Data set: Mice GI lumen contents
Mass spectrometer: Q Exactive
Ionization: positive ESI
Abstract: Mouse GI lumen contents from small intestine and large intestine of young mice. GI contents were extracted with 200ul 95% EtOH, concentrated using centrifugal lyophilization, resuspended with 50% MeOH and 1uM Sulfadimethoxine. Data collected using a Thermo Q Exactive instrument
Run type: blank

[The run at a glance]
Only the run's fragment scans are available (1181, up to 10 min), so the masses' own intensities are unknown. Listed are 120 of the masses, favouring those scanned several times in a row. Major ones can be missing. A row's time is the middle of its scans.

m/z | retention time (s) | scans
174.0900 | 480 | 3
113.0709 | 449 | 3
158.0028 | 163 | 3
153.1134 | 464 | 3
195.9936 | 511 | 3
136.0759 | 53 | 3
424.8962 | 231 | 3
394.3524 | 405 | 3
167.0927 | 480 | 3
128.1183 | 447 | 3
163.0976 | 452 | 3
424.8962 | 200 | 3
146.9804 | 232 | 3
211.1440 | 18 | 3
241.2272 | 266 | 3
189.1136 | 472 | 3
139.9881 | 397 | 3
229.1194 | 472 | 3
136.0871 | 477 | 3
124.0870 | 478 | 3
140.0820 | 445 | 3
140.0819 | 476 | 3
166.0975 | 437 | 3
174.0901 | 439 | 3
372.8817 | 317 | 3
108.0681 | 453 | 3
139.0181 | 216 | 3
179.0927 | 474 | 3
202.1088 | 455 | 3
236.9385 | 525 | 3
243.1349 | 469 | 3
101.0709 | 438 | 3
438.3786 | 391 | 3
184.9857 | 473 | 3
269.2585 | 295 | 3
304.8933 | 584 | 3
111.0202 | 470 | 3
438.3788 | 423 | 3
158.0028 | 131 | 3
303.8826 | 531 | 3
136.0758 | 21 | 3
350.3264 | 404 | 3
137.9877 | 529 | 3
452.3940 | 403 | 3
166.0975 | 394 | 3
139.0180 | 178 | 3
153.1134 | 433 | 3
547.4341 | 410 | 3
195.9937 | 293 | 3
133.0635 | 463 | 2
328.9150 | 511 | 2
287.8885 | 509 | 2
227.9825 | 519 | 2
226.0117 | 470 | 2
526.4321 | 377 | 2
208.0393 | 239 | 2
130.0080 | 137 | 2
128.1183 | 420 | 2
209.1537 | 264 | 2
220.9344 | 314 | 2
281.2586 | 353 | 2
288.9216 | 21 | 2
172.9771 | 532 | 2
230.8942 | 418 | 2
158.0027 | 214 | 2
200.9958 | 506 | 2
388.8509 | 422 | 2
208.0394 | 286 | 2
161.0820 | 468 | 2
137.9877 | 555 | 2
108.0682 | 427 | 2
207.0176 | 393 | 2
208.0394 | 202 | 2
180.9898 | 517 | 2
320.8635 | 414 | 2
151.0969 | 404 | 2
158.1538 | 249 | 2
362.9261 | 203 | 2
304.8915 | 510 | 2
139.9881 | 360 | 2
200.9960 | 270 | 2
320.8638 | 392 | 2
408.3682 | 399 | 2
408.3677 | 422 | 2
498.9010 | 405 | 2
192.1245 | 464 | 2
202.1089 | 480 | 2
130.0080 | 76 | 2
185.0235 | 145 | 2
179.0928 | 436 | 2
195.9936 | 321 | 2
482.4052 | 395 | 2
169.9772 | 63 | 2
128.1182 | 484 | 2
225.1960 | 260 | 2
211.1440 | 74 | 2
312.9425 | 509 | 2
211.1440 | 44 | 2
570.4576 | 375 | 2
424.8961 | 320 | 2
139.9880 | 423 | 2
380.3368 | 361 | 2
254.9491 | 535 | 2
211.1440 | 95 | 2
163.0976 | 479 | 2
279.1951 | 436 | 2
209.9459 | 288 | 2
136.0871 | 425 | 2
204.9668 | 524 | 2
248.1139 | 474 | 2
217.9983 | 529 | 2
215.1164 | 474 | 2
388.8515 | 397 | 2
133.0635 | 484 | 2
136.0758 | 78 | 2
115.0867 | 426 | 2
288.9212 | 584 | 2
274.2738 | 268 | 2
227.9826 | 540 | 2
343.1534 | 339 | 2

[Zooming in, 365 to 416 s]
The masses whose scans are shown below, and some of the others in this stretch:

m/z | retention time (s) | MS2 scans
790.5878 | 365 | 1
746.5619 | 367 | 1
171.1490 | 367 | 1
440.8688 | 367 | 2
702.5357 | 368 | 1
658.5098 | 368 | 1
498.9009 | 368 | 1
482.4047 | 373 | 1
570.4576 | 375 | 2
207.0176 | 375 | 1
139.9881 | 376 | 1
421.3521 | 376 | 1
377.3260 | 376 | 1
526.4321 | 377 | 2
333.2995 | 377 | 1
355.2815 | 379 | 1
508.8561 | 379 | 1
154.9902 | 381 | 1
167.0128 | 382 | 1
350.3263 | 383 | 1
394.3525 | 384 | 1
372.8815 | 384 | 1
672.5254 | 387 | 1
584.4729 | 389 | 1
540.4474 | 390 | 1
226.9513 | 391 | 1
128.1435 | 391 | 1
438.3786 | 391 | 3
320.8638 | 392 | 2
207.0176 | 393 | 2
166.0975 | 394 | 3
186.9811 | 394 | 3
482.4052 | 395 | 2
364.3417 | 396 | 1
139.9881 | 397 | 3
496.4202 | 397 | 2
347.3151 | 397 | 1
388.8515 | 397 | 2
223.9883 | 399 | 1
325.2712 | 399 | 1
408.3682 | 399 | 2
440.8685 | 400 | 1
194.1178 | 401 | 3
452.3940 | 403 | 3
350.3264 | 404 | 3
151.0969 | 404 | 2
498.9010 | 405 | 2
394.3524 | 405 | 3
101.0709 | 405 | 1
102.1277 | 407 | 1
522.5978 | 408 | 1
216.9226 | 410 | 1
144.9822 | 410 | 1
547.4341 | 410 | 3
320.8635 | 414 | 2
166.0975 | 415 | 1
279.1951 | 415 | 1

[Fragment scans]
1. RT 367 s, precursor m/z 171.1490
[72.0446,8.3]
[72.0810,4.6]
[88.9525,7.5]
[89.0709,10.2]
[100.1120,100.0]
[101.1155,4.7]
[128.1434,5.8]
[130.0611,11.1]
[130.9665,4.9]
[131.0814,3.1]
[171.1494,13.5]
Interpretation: C9H19N2O+; most likely C9H18N2O as [M+H]+. No structure assigned.
Chance of each structure for C9H18N2O [M+H]+:
  2-amino-N-cyclohexylpropanamide, CC(N)C(=O)NC1CCCCC1 21%
  something else 79%

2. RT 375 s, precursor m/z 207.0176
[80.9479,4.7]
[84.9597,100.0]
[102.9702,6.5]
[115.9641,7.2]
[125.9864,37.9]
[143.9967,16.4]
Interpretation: Likely inorganic or metal-containing ion.

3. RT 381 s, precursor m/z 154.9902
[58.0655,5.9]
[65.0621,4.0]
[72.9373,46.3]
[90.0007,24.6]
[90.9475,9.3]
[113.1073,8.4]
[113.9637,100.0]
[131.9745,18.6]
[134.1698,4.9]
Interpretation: Likely inorganic or metal-containing ion.

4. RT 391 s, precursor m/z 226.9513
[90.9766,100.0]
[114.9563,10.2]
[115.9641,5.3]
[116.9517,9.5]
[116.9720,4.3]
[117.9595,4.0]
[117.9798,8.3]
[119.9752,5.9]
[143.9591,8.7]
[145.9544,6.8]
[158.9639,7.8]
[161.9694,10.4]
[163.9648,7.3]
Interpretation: Likely salt cluster ion.

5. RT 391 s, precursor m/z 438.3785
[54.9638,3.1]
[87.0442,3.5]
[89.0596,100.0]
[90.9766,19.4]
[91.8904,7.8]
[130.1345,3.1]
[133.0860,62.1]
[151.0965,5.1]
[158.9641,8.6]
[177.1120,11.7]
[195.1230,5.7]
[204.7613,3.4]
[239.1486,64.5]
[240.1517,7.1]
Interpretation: C23H52NO6+; most likely C23H48O6 as [M+NH4]+. No structure assigned. Likely class: Organooxygen compounds.
Chance of each structure for C23H48O6 [M+NH4]+:
  2-[2-[2-[2-(2-tridecoxyethoxy)ethoxy]ethoxy]ethoxy]ethanol, CCCCCCCCCCCCCOCCOCCOCCOCCOCCO 13%
  CCCCCCCCCCCC(C)OCCOCCOCCOCCOCCO (in silico) 8%
  CCCCCCCC(CCCCC)OCCOCCOCCOCCOCCO 3%
  something else 76%

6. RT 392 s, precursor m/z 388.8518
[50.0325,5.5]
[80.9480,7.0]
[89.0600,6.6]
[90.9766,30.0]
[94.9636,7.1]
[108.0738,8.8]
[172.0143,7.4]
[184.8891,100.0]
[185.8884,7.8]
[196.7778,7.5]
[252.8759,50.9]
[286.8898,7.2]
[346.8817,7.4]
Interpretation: Likely inorganic or metal-containing ion.

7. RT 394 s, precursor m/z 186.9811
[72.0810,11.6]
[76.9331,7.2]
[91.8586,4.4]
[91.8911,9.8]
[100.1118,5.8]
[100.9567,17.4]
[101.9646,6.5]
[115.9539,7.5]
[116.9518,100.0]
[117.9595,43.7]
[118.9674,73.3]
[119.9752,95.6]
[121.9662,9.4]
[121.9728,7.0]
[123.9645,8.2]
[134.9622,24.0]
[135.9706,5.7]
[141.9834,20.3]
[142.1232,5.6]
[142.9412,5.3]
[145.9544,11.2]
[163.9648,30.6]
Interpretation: Likely inorganic or metal-containing ion.

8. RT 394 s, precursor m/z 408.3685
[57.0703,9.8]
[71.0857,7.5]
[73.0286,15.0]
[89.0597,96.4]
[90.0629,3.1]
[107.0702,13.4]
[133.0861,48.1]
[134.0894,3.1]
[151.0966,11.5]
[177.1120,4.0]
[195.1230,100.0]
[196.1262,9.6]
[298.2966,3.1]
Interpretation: [M+NH4]+ of C22H46O5; a weak lead is 2-[2-[2-(2-tetradecoxyethoxy)ethoxy]ethoxy]ethanol, CCCCCCCCCCCCCCOCCOCCOCCOCCO or something close to it. Likely class: Organooxygen compounds.

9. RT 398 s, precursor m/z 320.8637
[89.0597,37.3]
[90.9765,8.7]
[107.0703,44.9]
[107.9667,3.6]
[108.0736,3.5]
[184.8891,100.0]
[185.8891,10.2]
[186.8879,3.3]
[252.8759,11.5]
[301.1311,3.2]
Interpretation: Likely inorganic or metal-containing ion.

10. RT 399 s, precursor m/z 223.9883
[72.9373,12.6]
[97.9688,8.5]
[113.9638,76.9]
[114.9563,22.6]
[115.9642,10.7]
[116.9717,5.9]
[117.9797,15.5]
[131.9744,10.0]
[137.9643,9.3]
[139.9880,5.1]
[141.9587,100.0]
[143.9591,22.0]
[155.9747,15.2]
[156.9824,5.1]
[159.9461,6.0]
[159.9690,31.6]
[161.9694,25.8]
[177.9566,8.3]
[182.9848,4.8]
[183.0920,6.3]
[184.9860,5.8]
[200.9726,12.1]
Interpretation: Likely inorganic or metal-containing ion.

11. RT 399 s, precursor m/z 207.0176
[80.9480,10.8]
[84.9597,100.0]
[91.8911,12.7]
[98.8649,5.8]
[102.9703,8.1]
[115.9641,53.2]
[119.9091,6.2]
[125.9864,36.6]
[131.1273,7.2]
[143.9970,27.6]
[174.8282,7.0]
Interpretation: Likely inorganic or metal-containing ion.

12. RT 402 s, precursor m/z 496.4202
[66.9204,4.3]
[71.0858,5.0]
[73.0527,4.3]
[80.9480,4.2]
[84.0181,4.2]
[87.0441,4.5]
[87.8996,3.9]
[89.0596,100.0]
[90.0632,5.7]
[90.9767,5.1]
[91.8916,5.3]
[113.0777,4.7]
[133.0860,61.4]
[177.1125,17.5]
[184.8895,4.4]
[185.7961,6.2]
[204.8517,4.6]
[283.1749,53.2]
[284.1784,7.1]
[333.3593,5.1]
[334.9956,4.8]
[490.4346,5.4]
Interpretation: C26H58NO7+; most likely C26H54O7 as [M+NH4]+. No structure assigned.

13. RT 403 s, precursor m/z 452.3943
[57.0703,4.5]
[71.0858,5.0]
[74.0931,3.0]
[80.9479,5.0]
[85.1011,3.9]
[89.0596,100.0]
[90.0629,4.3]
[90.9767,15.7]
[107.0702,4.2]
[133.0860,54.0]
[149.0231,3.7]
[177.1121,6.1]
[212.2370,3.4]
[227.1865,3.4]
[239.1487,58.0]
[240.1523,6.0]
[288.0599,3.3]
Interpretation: [M+NH4]+ of C24H50O6; probably CCCCCCCCCCCCCCOCCOCCOCCOCCOCCO or a near isomer. Likely class: Organooxygen compounds.

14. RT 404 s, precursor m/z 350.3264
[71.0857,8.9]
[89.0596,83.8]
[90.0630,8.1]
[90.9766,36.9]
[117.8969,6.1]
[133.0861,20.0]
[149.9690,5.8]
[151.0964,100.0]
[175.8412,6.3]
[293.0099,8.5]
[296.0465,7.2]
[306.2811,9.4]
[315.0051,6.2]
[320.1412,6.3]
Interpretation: [M+NH4]+ of C19H40O4; a weak lead is 2-[2-(2-tridecoxyethoxy)ethoxy]ethanol, CCCCCCCCCCCCCOCCOCCOCCO or something close to it. A better scan would help confirm this.
Chance of each structure for C19H40O4 [M+NH4]+:
  2-[2-(2-tridecoxyethoxy)ethoxy]ethanol, CCCCCCCCCCCCCOCCOCCOCCO 31%
  2-[2-(2-tridecan-2-yloxyethoxy)ethoxy]ethanol, CCCCCCCCCCCC(C)OCCOCCOCCO 4%
  2-[2-[2-(11-methyldodecoxy)ethoxy]ethoxy]ethanol, CC(C)CCCCCCCCCCOCCOCCOCCO 3%
  something else 62%

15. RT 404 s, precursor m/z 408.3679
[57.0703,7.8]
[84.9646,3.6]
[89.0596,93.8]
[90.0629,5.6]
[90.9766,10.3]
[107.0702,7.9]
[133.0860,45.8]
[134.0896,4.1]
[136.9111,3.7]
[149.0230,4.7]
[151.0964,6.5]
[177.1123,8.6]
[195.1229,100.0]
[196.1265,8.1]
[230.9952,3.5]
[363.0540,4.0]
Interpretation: [M+NH4]+ of C22H46O5; a weak lead is 2-[2-[2-(2-tetradecoxyethoxy)ethoxy]ethoxy]ethanol, CCCCCCCCCCCCCCOCCOCCOCCOCCO or something close to it.

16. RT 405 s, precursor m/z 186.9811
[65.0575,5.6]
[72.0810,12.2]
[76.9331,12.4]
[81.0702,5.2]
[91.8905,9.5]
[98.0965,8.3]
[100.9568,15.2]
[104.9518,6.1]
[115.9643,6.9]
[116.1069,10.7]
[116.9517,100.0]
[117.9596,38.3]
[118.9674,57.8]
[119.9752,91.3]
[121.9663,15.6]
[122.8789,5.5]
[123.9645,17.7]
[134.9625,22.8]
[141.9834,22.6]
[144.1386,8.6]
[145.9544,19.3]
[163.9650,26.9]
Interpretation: Likely inorganic or metal-containing ion.

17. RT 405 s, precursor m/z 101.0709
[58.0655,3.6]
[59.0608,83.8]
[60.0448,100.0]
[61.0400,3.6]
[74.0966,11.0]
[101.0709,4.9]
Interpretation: Best ion formula, uncertain: C4H9N2O+.

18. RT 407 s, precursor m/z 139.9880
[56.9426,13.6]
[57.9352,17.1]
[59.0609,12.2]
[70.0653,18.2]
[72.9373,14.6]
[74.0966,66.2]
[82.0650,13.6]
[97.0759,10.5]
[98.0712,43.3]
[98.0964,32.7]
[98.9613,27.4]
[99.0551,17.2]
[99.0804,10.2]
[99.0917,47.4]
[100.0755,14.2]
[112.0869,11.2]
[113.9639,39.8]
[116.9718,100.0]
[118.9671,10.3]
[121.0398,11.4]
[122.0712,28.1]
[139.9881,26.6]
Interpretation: Likely inorganic or metal-containing ion. A better scan would help confirm this.

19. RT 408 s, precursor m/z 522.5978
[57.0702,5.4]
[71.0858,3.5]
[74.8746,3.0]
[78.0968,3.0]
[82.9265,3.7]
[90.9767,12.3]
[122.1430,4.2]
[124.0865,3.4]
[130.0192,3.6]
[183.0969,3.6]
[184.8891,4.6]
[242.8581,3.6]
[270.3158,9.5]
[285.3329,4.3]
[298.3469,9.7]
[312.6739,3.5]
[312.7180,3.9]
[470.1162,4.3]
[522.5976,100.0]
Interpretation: No annotation.

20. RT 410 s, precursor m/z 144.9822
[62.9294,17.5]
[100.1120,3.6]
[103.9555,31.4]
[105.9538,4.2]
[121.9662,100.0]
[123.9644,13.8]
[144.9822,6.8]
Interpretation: Likely inorganic or metal-containing ion.

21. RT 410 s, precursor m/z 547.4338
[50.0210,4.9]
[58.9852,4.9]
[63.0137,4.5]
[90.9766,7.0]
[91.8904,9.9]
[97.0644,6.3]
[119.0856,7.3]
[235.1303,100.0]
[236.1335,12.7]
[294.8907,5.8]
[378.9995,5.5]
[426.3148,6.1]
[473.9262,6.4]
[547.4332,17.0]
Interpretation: Not annotated.

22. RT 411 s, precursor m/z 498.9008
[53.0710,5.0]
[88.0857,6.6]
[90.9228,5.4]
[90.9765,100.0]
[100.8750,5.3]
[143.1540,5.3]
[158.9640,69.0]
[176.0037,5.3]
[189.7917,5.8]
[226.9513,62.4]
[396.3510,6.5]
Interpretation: Likely salt cluster ion.

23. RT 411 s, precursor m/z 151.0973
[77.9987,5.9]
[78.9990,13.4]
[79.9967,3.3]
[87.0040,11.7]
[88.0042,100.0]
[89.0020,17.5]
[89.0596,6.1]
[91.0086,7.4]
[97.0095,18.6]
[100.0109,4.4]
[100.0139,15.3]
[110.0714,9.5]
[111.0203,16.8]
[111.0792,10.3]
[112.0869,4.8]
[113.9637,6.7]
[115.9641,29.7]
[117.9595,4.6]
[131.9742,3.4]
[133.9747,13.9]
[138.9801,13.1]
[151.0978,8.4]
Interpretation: Best ion formula, uncertain: C7H11N4+. A better scan would help confirm this. Much of the strong signal is not assigned to this ion.

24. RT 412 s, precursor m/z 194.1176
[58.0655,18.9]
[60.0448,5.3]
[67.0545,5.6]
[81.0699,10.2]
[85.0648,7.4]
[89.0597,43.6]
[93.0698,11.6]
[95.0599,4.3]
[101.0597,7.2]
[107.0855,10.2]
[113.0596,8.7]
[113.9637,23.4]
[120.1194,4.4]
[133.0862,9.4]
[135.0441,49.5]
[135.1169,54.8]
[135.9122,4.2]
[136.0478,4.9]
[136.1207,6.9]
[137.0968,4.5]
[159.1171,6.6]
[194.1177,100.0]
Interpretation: Best ion formula, uncertain: C11H16NO2+.

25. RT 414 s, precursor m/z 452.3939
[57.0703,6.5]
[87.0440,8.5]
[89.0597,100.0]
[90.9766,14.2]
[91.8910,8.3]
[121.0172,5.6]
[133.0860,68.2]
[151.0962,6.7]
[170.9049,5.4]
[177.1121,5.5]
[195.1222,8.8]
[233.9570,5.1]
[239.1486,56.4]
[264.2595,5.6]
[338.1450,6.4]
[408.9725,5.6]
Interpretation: [M+NH4]+ of C24H50O6; probably CCCCCCCCCCCCCCOCCOCCOCCOCCOCCO or a near isomer. Likely class: Organooxygen compounds.

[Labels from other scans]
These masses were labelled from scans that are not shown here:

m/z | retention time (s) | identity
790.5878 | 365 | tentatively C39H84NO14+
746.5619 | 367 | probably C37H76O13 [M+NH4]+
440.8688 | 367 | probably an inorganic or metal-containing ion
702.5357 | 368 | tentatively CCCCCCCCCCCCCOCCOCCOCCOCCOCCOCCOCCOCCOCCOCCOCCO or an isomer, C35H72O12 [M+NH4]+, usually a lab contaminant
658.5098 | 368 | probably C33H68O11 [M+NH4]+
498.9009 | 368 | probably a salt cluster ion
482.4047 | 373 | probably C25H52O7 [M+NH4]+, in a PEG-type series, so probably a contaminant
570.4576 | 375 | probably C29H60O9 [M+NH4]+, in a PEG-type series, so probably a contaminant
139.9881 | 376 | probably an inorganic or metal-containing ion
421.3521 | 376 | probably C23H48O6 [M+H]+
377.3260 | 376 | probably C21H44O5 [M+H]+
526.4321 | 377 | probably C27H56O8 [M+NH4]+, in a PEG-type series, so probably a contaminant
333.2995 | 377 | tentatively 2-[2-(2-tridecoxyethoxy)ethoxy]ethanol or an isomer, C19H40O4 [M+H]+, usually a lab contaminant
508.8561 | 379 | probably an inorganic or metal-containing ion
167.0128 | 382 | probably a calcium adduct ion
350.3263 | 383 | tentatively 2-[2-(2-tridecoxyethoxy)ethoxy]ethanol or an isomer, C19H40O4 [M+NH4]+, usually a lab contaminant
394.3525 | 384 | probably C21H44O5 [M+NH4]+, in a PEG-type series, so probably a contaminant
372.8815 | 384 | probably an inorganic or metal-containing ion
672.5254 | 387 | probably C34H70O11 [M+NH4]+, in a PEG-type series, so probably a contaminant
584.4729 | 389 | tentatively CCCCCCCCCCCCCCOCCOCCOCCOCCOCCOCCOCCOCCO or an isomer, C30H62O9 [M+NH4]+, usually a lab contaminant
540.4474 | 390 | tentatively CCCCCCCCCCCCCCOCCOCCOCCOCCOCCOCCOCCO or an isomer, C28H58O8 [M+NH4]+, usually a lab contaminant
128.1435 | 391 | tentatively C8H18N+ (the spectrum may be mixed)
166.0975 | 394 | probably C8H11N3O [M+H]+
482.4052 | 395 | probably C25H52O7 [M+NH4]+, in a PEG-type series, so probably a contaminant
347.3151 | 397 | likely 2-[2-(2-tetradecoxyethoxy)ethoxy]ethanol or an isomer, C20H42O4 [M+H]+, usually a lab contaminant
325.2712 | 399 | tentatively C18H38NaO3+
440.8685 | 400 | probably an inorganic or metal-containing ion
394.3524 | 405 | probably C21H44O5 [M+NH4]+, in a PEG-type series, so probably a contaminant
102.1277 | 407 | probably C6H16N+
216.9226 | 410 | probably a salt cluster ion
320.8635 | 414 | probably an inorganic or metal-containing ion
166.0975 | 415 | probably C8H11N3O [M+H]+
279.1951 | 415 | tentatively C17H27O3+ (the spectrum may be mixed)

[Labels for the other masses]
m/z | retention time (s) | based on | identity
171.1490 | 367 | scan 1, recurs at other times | probably C9H18N2O [M+H]+ (perhaps background, or a peak's tail)
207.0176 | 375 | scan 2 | probably an inorganic or metal-containing ion
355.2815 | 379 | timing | probably [M+Na]+ of the molecule that gives 333.2995 (tentatively 2-[2-(2-tridecoxyethoxy)ethoxy]ethanol or an isomer), usually a lab contaminant
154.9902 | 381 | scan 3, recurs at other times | probably an inorganic or metal-containing ion (perhaps background, or a peak's tail)
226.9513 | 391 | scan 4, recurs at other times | probably a salt cluster ion (perhaps background, or a peak's tail)
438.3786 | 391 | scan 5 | probably C23H48O6 [M+NH4]+, in a PEG-type series, so probably a contaminant
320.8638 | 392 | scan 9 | probably an inorganic or metal-containing ion
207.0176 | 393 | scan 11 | probably an inorganic or metal-containing ion
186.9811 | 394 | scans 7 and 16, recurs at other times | probably an inorganic or metal-containing ion (perhaps background, or a peak's tail)
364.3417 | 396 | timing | probably [M+NH4]+ of the molecule that gives 347.3151 (likely 2-[2-(2-tetradecoxyethoxy)ethoxy]ethanol or an isomer), usually a lab contaminant
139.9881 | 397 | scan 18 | probably an inorganic or metal-containing ion
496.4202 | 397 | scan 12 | probably C26H54O7 [M+NH4]+, in a PEG-type series, so probably a contaminant
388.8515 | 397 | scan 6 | probably an inorganic or metal-containing ion
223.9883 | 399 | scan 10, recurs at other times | probably an inorganic or metal-containing ion (perhaps background, or a peak's tail)
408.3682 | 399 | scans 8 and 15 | tentatively 2-[2-[2-(2-tetradecoxyethoxy)ethoxy]ethoxy]ethanol or an isomer, C22H46O5 [M+NH4]+, usually a lab contaminant
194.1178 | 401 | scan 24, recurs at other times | tentatively C11H16NO2+ (perhaps background, or a peak's tail)
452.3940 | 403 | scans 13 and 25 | likely CCCCCCCCCCCCCCOCCOCCOCCOCCOCCO or an isomer, C24H50O6 [M+NH4]+, usually a lab contaminant
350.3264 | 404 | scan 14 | tentatively 2-[2-(2-tridecoxyethoxy)ethoxy]ethanol or an isomer, C19H40O4 [M+NH4]+, usually a lab contaminant
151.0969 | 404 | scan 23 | tentatively C7H11N4+ (the spectrum may be mixed)
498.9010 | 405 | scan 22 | probably a salt cluster ion
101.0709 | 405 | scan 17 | tentatively C4H9N2O+
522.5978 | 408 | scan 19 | unknown
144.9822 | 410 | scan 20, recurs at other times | probably an inorganic or metal-containing ion (perhaps background, or a peak's tail)
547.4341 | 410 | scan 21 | unknown

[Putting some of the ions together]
- At 377 s, 2 masses probably come from one molecule, tentatively 2-[2-(2-tridecoxyethoxy)ethoxy]ethanol or an isomer (C19H40O4), usually a lab contaminant: 333.2995 [M+H]+ and 355.2815 [M+Na]+.
- At 397 s, 2 masses probably come from one molecule, likely 2-[2-(2-tetradecoxyethoxy)ethoxy]ethanol or an isomer (C20H42O4), usually a lab contaminant: 347.3151 [M+H]+ and 364.3417 [M+NH4]+.